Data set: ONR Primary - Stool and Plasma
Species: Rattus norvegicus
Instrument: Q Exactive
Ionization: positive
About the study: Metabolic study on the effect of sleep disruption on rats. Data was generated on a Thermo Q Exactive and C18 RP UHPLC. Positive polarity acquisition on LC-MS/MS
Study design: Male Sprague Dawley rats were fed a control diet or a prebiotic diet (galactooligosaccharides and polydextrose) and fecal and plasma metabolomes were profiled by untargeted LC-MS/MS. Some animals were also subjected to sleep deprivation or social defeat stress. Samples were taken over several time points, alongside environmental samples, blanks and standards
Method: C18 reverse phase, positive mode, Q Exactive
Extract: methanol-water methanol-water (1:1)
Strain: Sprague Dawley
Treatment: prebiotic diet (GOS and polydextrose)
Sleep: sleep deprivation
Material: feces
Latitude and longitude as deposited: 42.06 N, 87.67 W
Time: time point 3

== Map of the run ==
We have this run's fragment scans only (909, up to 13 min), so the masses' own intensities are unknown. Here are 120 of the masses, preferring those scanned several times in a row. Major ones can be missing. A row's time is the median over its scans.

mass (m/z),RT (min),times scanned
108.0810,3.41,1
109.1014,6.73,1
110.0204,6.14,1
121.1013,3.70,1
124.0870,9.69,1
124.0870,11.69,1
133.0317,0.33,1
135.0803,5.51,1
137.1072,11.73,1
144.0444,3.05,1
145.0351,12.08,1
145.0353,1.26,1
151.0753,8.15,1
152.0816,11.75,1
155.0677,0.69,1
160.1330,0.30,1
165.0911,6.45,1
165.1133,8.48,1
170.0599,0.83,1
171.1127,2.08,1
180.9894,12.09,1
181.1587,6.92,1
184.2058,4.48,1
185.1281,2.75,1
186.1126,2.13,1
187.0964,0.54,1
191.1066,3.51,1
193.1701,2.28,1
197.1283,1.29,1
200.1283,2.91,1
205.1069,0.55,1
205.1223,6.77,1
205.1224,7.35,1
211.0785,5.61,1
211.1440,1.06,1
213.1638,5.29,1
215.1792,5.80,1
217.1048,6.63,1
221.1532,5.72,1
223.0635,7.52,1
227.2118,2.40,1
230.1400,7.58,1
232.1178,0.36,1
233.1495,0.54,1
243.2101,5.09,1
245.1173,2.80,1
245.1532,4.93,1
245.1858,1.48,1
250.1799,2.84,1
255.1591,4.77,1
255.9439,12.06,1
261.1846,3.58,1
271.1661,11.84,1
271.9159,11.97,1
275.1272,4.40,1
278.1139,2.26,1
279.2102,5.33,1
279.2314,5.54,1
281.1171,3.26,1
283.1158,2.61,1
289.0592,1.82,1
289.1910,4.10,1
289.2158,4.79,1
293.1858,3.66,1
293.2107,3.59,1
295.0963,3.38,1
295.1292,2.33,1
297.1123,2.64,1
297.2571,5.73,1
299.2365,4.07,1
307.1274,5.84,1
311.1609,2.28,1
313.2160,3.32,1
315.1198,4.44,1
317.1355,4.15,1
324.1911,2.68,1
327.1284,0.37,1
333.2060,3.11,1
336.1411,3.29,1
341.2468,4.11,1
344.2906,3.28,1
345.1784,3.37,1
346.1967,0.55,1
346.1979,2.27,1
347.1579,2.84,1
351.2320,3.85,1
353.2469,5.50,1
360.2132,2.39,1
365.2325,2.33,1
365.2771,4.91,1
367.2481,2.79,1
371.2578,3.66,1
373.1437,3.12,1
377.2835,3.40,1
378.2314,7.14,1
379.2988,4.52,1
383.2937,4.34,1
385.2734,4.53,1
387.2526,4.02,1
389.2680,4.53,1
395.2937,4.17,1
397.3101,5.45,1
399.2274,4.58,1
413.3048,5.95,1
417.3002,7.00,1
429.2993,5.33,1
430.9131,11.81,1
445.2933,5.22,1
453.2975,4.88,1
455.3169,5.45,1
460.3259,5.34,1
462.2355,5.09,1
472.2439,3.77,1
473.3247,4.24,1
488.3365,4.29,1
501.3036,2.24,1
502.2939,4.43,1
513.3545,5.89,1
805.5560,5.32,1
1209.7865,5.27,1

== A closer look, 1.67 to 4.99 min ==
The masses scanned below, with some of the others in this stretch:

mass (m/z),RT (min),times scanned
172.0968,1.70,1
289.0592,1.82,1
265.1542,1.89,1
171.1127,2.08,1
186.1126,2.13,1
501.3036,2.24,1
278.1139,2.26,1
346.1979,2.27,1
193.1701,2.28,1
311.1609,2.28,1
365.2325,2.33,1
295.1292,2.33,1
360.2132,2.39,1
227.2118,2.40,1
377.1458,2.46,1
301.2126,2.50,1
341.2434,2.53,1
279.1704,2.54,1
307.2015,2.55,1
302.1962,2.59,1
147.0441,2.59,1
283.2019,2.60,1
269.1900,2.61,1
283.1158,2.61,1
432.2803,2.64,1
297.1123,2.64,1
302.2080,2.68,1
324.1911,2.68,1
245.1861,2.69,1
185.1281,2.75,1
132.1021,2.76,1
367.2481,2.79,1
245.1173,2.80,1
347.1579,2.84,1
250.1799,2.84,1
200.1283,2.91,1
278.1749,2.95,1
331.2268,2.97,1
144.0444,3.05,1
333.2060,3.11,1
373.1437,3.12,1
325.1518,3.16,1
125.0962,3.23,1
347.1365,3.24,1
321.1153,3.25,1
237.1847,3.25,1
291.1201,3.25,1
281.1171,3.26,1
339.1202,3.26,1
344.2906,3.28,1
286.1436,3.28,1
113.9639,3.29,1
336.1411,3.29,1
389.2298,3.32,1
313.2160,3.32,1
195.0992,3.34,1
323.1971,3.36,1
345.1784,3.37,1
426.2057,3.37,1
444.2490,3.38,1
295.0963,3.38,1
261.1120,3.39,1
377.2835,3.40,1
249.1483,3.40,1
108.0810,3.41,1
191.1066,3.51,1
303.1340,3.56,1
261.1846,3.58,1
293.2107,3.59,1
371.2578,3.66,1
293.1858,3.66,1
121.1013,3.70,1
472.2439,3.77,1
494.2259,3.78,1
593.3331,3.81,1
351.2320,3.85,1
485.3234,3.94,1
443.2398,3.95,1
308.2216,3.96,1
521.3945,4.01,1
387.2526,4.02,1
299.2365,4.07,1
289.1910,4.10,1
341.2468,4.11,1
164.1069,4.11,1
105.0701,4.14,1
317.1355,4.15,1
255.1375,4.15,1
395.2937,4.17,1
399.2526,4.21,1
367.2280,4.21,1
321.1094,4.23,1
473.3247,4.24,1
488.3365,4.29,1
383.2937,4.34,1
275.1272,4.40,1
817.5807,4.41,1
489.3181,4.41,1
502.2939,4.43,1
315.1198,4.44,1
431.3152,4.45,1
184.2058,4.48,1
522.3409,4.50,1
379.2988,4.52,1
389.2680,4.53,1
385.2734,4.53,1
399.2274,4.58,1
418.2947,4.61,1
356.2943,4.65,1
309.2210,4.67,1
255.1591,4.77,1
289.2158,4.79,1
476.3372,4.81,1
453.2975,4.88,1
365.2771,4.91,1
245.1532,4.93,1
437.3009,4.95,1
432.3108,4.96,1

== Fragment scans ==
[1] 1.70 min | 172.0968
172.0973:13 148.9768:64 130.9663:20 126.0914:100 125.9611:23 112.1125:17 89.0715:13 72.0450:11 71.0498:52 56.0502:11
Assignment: Ion C8H14NO3+, likely [M+H]+ of C8H13NO3; structure open.
Fragment ions: 56.0502 C3H6N+; 71.0498 C4H7O+; 72.0450 C3H6NO+; 126.0914 C7H12NO+ loss of CH2O2; 172.0973 precursor

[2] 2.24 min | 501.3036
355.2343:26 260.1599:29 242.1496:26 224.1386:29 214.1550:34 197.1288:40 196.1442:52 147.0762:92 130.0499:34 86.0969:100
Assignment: Ion C22H41N6O7+, likely [M+H]+ of C22H40N6O7; structure open.
Possible structures for C22H40N6O7 [M+H]+ (probability): 0.11 CC(C)CC(NC(=O)C(N)CCC(N)=O)C(=O)NC(CC(C)C)C(=O)NC(CCC(N)=O)C(=O)O (in silico); 0.04 CCC(C)C(NC(=O)C(N)CCC(N)=O)C(=O)NC(CC(C)C)C(=O)NC(CCC(N)=O)C(=O)O (in silico); 0.85 not listed
Fragment ions: 86.0969 C5H12N+; 130.0499 C5H8NO3+; 147.0762 C5H11N2O3+; 196.1442 C10H18N3O+; 197.1288 C10H17N2O2+; 214.1550 C10H20N3O2+; 224.1386 C9H16N6O+•; 242.1496 C11H20N3O3+; 260.1599 C11H22N3O4+; 355.2343 C17H31N4O4+

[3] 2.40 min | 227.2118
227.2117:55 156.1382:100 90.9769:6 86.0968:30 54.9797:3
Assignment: The ion is C13H27N2O+.
Fragment ions: 86.0968 C5H12N+; 156.1382 C9H18NO+ loss of C4H9N; 227.2117 precursor

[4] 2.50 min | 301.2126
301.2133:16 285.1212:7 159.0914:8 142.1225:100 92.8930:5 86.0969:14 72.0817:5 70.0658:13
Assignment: Ion C15H29N2O4+, likely [M+H]+ of C15H28N2O4; structure open.
Fragment ions: 70.0658 C4H8N+; 72.0817 C4H10N+; 86.0969 C5H12N+; 142.1225 C8H16NO+; 159.0914 C10H11N2+; 301.2133 precursor

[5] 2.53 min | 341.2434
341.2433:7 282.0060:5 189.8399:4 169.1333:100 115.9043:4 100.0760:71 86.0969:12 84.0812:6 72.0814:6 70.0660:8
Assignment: The ion is C18H33N2O4+.
Fragment ions: 70.0660 C4H8N+; 72.0814 C4H10N+; 84.0812 C5H10N+; 86.0969 C5H12N+; 100.0760 C5H10NO+; 169.1333 C9H17N2O+; 341.2433 precursor

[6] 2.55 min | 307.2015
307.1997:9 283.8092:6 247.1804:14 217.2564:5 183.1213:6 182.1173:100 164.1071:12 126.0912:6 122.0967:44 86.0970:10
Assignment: Ion formula probably C17H27N2O3+.
Fragment ions: 86.0970 C5H12N+; 122.0967 C8H12N+; 126.0912 C7H12NO+; 164.1071 C10H14NO+; 182.1173 C10H16NO2+; 247.1804 C15H23N2O+ loss of C2H4O2; 307.1997 precursor

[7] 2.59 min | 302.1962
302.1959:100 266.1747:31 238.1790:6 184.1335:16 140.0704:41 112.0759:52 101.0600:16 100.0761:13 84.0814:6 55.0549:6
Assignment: Ion C15H28NO5+, likely [M+H]+ of C15H27NO5; structure open.
Fragment ions: 55.0549 C4H7+; 84.0814 C5H10N+; 100.0761 C5H10NO+; 101.0600 C5H9O2+; 112.0759 C6H10NO+; 140.0704 C7H10NO2+; 184.1335 C10H18NO2+; 266.1747 C15H24NO3+ loss of 2 H2O; 302.1959 precursor

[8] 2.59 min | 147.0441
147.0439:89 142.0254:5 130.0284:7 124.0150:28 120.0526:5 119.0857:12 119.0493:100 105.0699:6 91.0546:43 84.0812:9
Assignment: The ion is C9H7O2+.
Fragment ions: 91.0546 C7H7+ loss of C2O2; 119.0493 C8H7O+ loss of CO; 147.0439 precursor

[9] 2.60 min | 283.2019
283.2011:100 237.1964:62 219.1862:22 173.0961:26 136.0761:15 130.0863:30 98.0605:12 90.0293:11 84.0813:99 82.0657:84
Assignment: The ion is C15H27N2O3+. Class: Carboxylic acids and derivatives.
Fragment ions: 82.0657 C5H8N+; 84.0813 C5H10N+; 98.0605 C5H8NO+; 130.0863 C6H12NO2+; 136.0761 C8H10NO+; 173.0961 C12H13O+; 219.1862 C14H23N2+ loss of CH2O2 + H2O; 237.1964 C14H25N2O+ loss of CH2O2; 283.2011 precursor

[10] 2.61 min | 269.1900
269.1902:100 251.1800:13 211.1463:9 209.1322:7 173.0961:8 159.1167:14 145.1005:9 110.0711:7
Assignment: The ion is C19H25O+.
Possible structures for C19H24O [M+H]+ (probability): 0.25 C=C1C=CC2=CCC3C(CCC4(C)C(=O)CCC34)C2C1; 0.08 CC1=CC2=C3CCC(=O)C=C3CCC2C2CCCC12C; 0.08 CC12CCC=CC1=CCC1C2=CCC2(C)C(=O)CCC12; 0.59 not listed
Fragment ions: 145.1005 C11H13+; 159.1167 C12H15+; 173.0961 C12H13O+ loss of C7H12; 209.1322 C16H17+ loss of C3H8O; 251.1800 C19H23+ loss of H2O; 269.1902 precursor

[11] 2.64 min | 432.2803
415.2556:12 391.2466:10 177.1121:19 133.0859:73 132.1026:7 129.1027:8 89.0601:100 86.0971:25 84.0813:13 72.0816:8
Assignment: The ion is C18H42NO10+. Class: Organooxygen compounds.
Fragment ions: 89.0601 C4H9O2+; 133.0859 C6H13O3+; 177.1121 C8H17O4+; 415.2556 C18H39O10+ loss of NH3

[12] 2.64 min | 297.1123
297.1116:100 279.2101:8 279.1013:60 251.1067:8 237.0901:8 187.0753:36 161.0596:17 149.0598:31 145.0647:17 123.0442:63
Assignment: The ion is C18H17O4+.
Fragment ions: 123.0442 C7H7O2+; 145.0647 C10H9O+; 149.0598 C9H9O2+; 161.0596 C10H9O2+; 187.0753 C12H11O2+; 251.1067 C17H15O2+ loss of CH2O2; 279.1013 C18H15O3+ loss of H2O; 297.1116 precursor

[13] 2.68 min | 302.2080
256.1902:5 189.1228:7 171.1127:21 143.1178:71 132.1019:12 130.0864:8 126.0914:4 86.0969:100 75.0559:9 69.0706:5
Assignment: Ion C14H28N3O4+, likely [M+H]+ of C14H27N3O4; structure open.
Possible structures for C14H27N3O4 [M+H]+ (probability): 0.17 Gly-Ile-Ile, CCC(C)C(NC(=O)C(NC(=O)CN)C(C)CC)C(=O)O; 0.05 Gly-Leu-Ile, CCC(C)C(NC(=O)C(CC(C)C)NC(=O)CN)C(=O)O; 0.04 Gly-Ile-Leu, CCC(C)C(NC(=O)CN)C(=O)NC(CC(C)C)C(=O)O; 0.74 not listed
Fragment ions: 69.0706 C5H9+; 75.0559 C2H7N2O+; 86.0969 C5H12N+; 126.0914 C7H12NO+; 130.0864 C6H12NO2+; 132.1019 C6H14NO2+; 143.1178 C7H15N2O+; 171.1127 C8H15N2O2+; 189.1228 C8H17N2O3+

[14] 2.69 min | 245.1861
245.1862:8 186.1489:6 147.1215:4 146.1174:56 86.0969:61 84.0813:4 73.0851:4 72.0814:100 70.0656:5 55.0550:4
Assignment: Ion C12H25N2O3+, likely [M+H]+ of C12H24N2O3; structure open.
Fragment ions: 55.0550 C4H7+; 70.0656 C4H8N+; 72.0814 C4H10N+; 86.0969 C5H12N+; 146.1174 C7H16NO2+ loss of C5H9NO; 186.1489 C10H20NO2+ loss of C2H5NO; 245.1862 precursor

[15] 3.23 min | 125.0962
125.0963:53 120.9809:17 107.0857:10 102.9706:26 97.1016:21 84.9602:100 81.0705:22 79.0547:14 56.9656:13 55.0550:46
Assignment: Ion C8H13O+, likely [M+H]+ of C8H12O; structure open.

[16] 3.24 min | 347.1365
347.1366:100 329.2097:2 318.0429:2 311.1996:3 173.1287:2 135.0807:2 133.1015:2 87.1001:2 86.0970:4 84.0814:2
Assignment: Ion formula probably C19H20N2NaO3+. Another ion of the same compound would help confirm this.

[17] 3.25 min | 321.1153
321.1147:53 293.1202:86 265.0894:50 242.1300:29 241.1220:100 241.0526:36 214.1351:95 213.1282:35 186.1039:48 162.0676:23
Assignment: Formula candidates: C17H21O4S+, score 0.61. Under C17H21O4S+: fragments: 293.1202 C16H21O3S+, 265.0894 C14H17O3S+, 241.1220 C16H17O2+, 241.0526 C11H13O4S+, 213.1282 C15H17O+. Mass differences fit CO to 293.1202.

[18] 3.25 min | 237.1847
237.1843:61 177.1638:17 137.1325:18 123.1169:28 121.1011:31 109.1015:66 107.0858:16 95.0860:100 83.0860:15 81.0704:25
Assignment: Ion C15H25O2+, likely [M+H]+ of C15H24O2; structure open.
Fragment ions: 81.0704 C6H9+; 83.0860 C6H11+; 95.0860 C7H11+; 107.0858 C8H11+; 109.1015 C8H13+; 121.1011 C9H13+; 123.1169 C9H15+; 137.1325 C10H17+; 177.1638 C13H21+ loss of C2H4O2; 237.1843 precursor

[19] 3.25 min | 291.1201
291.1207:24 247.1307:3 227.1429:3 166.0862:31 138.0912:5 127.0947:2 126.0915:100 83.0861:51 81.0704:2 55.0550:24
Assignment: Ion formula probably C14H20NaO5+. A better scan would help confirm this. Much of the strong signal is not assigned to this ion.

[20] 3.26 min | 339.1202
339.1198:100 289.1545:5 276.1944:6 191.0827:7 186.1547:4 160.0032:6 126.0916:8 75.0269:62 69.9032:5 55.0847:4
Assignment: The ion is C18H20NaO5+. Another ion of the same compound would help confirm this.

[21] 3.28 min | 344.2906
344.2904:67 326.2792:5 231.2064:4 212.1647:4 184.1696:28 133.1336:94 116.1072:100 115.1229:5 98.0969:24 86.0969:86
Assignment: Ion C18H38N3O3+, likely [M+H]+ of C18H37N3O3; structure open. Class: Carboxylic acids and derivatives.
Fragment ions: 86.0969 C5H12N+; 98.0969 C6H12N+; 115.1229 C6H15N2+; 116.1072 C6H14NO+; 133.1336 C6H17N2O+; 184.1696 C11H22NO+; 344.2904 precursor

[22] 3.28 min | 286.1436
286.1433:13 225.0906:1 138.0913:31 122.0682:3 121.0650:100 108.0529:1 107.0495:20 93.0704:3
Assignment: Likely 3-(4-hydroxyphenyl)-N-[2-(4-hydroxyphenyl)ethyl]propanamide, O=C(CCc1ccc(O)cc1)NCCc1ccc(O)cc1 (C17H19NO3, [M+H]+). Class: Phenols.
Possible structures for C17H19NO3 [M+H]+ (probability): 0.72 3-(4-hydroxyphenyl)-N-[2-(4-hydroxyphenyl)ethyl]propanamide, O=C(CCc1ccc(O)cc1)NCCc1ccc(O)cc1; 0.28 not listed
Fragment ions: 107.0495 C7H7O+ hydroxybenzyl; 121.0650 C8H9O+ from *CCc1ccc(O)cc1; 138.0913 C8H12NO+ from *NCCc1ccc(O)cc1; 286.1433 precursor

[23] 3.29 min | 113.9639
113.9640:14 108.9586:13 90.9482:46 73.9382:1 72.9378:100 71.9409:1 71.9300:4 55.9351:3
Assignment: Reads as iron adduct ion (FeC2H4NO+).

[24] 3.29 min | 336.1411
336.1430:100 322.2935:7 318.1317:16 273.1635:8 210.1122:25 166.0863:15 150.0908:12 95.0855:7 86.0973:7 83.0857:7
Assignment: Ion formula probably C15H23NNaO6+. A better scan would help confirm this.
Fragment ions: 83.0857 C6H11+; 86.0973 C5H12N+; 95.0855 C7H11+; 150.0908 C9H12NO+; 166.0863 C9H12NO2+; 210.1122 C11H16NO3+; 318.1317 C15H21NNaO5+ loss of H2O; 336.1430 precursor

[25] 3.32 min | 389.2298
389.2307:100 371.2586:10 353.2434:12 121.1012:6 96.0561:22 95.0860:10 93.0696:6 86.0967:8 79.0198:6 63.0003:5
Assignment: By mass alone: 121.1012 C9H13+, 96.0561 C4H6N3+, 95.0860 C7H11+, 93.0696 C7H9+, 86.0967 C5H12N+. Commonly read as 86.0967 (leucine or isoleucine immonium), though other structures fit.

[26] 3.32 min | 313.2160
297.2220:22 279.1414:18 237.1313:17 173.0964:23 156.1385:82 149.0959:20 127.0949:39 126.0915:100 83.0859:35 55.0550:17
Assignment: Ion formula probably C21H29O2+. Much of the strong signal is not assigned to this ion.

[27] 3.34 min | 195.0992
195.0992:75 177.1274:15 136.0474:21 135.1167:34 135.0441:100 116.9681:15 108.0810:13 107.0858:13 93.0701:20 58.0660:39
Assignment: Ion formula probably C9H16NaO3+. The call may need more than this one scan.

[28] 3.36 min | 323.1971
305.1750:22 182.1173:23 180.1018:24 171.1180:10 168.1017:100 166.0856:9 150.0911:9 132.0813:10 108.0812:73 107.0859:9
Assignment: Formula candidates: C17H27N2O4+, score 0.37. By mass alone: 132.0813 C9H10N+, 108.0812 C7H10N+, 107.0859 C8H11+.

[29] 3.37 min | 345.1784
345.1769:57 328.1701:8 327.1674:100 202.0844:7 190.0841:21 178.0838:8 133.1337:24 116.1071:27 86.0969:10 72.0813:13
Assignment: Formula candidates: C17H26N2NaO4+, score 0.30. By mass alone: 133.1337 C6H17N2O+, 116.1071 C6H14NO+, 86.0969 C5H12N+, 72.0813 C4H10N+.

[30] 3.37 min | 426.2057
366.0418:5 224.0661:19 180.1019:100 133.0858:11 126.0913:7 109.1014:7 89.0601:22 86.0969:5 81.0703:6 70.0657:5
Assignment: Formula candidates: C20H32N3O5S+, score 0.52. Top candidate: [M+H]+ of C20H31N3O5S. Under C20H32N3O5S+: assigned product ions: 224.0661 C9H10N3O4+, 180.1019 C10H14NO2+, 126.0913 C7H12NO+, 109.1014 C8H13+, 86.0969 C5H12N+, 81.0703 C6H9+, 70.0657 C4H8N+.

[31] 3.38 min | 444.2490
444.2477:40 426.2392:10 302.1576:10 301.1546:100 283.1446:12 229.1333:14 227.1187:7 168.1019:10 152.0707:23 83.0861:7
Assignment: Ion C24H34N3O5+, likely [M+H]+ of C24H33N3O5; structure open. Class: Tetrapyrroles and derivatives.
Fragment ions: 83.0861 C6H11+; 152.0707 C8H10NO2+; 168.1019 C9H14NO2+; 227.1187 C14H15N2O+; 229.1333 C14H17N2O+; 283.1446 C17H19N2O2+; 301.1546 C17H21N2O3+; 426.2392 C24H32N3O4+ loss of H2O; 444.2477 precursor

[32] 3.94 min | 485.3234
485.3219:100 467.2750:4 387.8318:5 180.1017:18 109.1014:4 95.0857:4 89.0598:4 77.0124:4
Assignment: Ion formula probably C28H46NaO5+. Another ion of the same compound would help confirm this.

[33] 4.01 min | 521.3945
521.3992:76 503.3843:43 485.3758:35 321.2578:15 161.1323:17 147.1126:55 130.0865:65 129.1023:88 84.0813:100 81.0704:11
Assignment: Neutral formula C30H52N2O5 ([M+H]+); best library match Lys-CDCA, SMILES CC(CCC(=O)NC(CCCCN)C(=O)O)C1CCC2C3C(O)CC4CC(O)CCC4(C)C3CCC12C. Alternative with the same formula: Lys-HDCA (CC(CCC(=O)NC(CCCCN)C(=O)O)C1CCC2C3CC(O)C4CC(O)CCC4(C)C3CCC12C).
Fragment ions: 81.0704 C6H9+; 84.0813 C5H10N+; 129.1023 C6H13N2O+; 130.0865 C6H12NO2+; 147.1126 C6H15N2O2+; 161.1323 C12H17+; 485.3758 C30H49N2O3+ loss of 2 H2O; 503.3843 C30H51N2O4+ loss of H2O; 521.3992 precursor

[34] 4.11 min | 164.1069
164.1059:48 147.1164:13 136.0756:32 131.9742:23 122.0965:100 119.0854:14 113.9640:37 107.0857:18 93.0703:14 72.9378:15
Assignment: The ion is C10H14NO+.
Fragment ions: 93.0703 C7H9+ loss of C3H5NO; 107.0857 C8H11+ loss of C2H3NO; 119.0854 C9H11+ loss of CH3NO; 122.0965 C8H12N+ loss of C2H2O; 136.0756 C8H10NO+ loss of C2H4; 164.1059 precursor

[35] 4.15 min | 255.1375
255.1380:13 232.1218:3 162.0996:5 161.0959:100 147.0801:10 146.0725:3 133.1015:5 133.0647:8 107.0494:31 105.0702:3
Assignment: The ion is C17H19O2+.
Fragment ions: 107.0494 C7H7O+; 133.0647 C9H9O+; 133.1015 C10H13+; 147.0801 C10H11O+; 161.0959 C11H13O+ loss of C6H6O; 255.1380 precursor

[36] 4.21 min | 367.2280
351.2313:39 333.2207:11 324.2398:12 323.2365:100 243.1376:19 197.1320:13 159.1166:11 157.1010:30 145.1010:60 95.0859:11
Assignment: Ion formula probably C24H31O3+.
Fragment ions: 95.0859 C7H11+; 145.1010 C11H13+; 157.1010 C12H13+; 159.1166 C12H15+; 197.1320 C15H17+; 243.1376 C16H19O2+; 323.2365 C23H31O+ loss of CO2

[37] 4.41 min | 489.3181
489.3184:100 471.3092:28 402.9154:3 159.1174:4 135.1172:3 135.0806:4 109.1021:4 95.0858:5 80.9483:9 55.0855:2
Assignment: Ion C27H46NaO6+, likely [M+Na]+ of C27H46O6; structure open.
Fragment ions: 95.0858 C7H11+; 109.1021 C8H13+; 135.0806 C9H11O+; 135.1172 C10H15+; 159.1174 C12H15+; 471.3092 C27H44NaO5+ loss of H2O; 489.3184 precursor

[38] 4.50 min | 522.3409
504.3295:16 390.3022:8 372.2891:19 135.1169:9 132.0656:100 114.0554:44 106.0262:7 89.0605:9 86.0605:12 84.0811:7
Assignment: Formula candidates: C29H48NO7+, score 0.88. Under C29H48NO7+: peaks explained: 390.3022 C24H40NO3+, 372.2891 C24H38NO2+, 135.1169 C10H15+, 132.0656 C5H10NO3+, 114.0554 C5H8NO2+, 86.0605 C4H8NO+, 84.0811 C5H10N+.

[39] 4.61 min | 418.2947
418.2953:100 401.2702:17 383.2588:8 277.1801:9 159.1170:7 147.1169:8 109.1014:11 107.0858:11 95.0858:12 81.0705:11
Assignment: The ion is C25H40NO4+.
Fragment ions: 81.0705 C6H9+; 95.0858 C7H11+; 107.0858 C8H11+; 109.1014 C8H13+; 147.1169 C11H15+; 159.1170 C12H15+; 277.1801 C17H25O3+; 383.2588 C25H35O3+ loss of H2O + NH3; 401.2702 C25H37O4+ loss of NH3; 418.2953 precursor

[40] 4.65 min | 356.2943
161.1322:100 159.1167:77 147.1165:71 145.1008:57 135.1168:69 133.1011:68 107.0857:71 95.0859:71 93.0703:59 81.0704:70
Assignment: Ion C24H38NO+, likely [M+H-2H2O]+ of C24H41NO3; structure open.
Possible structures (probability): 0.08 CC(CCC(N)=O)C1CCC2C3CC(O)C4CC(O)CCC4(C)C3CCC12C as [M+H-2H2O]+ (in silico); 0.04 CC(CCC(N)=O)C1CCC2C3C(O)CC4CC(O)CCC4(C)C3CCC12C as [M+H-2H2O]+; 0.03 CC(CCC(N)=O)C1CCC2C3CC=C4CC(O)CCC4(C)C3CCC12C as [M+H-H2O]+; 0.85 not listed
Fragment ions: 81.0704 C6H9+; 93.0703 C7H9+; 95.0859 C7H11+; 107.0857 C8H11+; 133.1011 C10H13+; 135.1168 C10H15+; 145.1008 C11H13+; 147.1165 C11H15+; 159.1167 C12H15+; 161.1322 C12H17+

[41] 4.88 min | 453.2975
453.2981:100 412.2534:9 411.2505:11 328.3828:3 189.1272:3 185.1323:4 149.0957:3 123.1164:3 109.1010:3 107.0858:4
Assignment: The ion is C27H42NaO4+. Another ion of the same compound would help confirm this.
Fragment ions: 107.0858 C8H11+; 109.1010 C8H13+; 123.1164 C9H15+; 149.0957 C10H13O+; 185.1323 C14H17+; 189.1272 C13H17O+; 411.2505 C24H36NaO4+ loss of C3H6; 453.2981 precursor

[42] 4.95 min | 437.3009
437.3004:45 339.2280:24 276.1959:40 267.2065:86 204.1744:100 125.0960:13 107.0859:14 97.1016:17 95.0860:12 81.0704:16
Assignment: Ion formula probably C24H41N2O5+.
Fragment ions: 81.0704 C6H9+; 95.0860 C7H11+; 97.1016 C7H13+; 107.0859 C8H11+; 125.0960 C8H13O+; 204.1744 C14H22N+; 267.2065 C15H27N2O2+; 276.1959 C17H26NO2+; 339.2280 C18H31N2O4+ loss of C6H10O; 437.3004 precursor

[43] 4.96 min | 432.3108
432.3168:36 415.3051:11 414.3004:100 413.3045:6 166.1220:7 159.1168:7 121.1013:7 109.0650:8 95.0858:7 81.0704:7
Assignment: The ion is C26H42NO4+.
Fragment ions: 81.0704 C6H9+; 95.0858 C7H11+; 109.0650 C7H9O+; 121.1013 C9H13+; 159.1168 C12H15+; 166.1220 C10H16NO+; 414.3004 C26H40NO3+ loss of H2O

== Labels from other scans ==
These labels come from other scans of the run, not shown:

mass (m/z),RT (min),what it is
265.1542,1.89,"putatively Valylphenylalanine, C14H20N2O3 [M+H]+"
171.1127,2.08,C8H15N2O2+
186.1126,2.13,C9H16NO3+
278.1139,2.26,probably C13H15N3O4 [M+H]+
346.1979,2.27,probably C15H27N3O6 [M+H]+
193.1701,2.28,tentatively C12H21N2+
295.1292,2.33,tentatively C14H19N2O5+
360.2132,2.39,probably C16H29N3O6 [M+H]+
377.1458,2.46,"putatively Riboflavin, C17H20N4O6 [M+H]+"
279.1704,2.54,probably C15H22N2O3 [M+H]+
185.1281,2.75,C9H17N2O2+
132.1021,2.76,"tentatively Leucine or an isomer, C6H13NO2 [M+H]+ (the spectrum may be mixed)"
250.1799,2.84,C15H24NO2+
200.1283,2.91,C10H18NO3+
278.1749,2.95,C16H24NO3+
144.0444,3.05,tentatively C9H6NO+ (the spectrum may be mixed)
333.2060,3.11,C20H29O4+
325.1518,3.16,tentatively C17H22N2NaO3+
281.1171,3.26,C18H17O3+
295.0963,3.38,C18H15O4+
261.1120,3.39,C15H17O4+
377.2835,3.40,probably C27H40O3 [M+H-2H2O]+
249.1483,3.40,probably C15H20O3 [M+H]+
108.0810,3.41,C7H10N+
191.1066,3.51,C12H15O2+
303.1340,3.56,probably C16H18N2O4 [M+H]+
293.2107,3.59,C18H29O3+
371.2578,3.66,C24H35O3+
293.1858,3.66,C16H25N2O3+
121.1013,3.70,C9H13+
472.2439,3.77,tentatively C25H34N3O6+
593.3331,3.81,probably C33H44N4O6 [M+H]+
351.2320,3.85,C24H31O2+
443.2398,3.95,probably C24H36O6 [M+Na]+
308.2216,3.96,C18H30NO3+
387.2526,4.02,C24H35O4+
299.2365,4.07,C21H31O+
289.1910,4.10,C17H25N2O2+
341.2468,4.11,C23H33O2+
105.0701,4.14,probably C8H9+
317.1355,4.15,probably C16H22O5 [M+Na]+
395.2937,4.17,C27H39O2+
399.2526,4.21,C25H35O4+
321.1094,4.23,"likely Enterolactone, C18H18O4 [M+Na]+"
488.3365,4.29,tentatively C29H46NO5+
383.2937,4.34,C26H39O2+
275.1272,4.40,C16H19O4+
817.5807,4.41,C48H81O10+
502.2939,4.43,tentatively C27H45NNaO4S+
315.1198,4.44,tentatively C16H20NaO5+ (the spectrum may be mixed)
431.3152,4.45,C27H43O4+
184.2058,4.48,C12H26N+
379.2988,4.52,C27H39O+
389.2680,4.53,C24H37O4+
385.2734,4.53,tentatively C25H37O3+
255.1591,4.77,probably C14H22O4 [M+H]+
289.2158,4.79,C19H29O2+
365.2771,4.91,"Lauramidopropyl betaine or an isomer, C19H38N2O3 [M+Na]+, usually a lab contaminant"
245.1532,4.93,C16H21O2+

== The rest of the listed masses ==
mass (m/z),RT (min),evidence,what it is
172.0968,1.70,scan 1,probably C8H13NO3 [M+H]+
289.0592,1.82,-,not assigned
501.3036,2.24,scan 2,probably C22H40N6O7 [M+H]+
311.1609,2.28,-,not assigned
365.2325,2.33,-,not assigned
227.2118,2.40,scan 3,C13H27N2O+
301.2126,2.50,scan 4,probably C15H28N2O4 [M+H]+
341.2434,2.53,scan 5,C18H33N2O4+
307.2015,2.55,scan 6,tentatively C17H27N2O3+
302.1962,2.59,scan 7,probably C15H27NO5 [M+H]+
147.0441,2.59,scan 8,C9H7O2+
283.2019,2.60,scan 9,C15H27N2O3+
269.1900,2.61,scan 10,C19H25O+
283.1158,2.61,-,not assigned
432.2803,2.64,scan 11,C18H42NO10+
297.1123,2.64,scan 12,C18H17O4+
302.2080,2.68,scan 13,probably C14H27N3O4 [M+H]+
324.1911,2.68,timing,probably [M+Na]+ of the molecule that gives 302.2080 (C14H27N3O4)
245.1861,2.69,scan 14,probably C12H24N2O3 [M+H]+
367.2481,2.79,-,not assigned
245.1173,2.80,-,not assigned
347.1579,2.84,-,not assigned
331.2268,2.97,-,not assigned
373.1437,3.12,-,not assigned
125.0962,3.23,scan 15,probably C8H12O [M+H]+
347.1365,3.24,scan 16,tentatively C19H20N2NaO3+
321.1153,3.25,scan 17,not assigned
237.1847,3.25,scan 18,probably C15H24O2 [M+H]+
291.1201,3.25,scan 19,tentatively C14H20NaO5+ (the spectrum may be mixed)
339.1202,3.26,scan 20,probably C18H20NaO5+
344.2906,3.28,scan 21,probably C18H37N3O3 [M+H]+
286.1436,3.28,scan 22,"likely 3-(4-hydroxyphenyl)-N-[2-(4-hydroxyphenyl)ethyl]propanamide, C17H19NO3 [M+H]+"
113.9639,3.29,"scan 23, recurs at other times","probably an iron adduct ion (perhaps background, or a peak's tail)"
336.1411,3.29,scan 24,tentatively C15H23NNaO6+
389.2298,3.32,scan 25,not assigned
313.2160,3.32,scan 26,tentatively C21H29O2+ (the spectrum may be mixed)
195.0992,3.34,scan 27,tentatively C9H16NaO3+
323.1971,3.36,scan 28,not assigned
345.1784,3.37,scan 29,not assigned
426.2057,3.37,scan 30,not assigned
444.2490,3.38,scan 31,probably C24H33N3O5 [M+H]+
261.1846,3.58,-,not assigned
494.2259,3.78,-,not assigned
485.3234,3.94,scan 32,tentatively C28H46NaO5+
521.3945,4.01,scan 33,"putatively Lys-CDCA or an isomer, C30H52N2O5 [M+H]+"
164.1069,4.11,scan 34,C10H14NO+
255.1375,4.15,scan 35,C17H19O2+
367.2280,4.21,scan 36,tentatively C24H31O3+
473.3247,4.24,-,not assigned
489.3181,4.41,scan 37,probably C27H46O6 [M+Na]+
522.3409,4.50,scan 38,not assigned
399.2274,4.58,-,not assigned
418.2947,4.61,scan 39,C25H40NO4+
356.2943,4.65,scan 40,probably C24H41NO3 [M+H-2H2O]+
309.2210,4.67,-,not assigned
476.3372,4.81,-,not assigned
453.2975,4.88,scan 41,probably C27H42NaO4+
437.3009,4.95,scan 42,tentatively C24H41N2O5+
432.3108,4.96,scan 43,C26H42NO4+

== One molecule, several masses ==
- At 2.68 min, 2 masses probably come from one molecule, C14H27N3O4: 302.2080 [M+H]+ and 324.1911 [M+Na]+.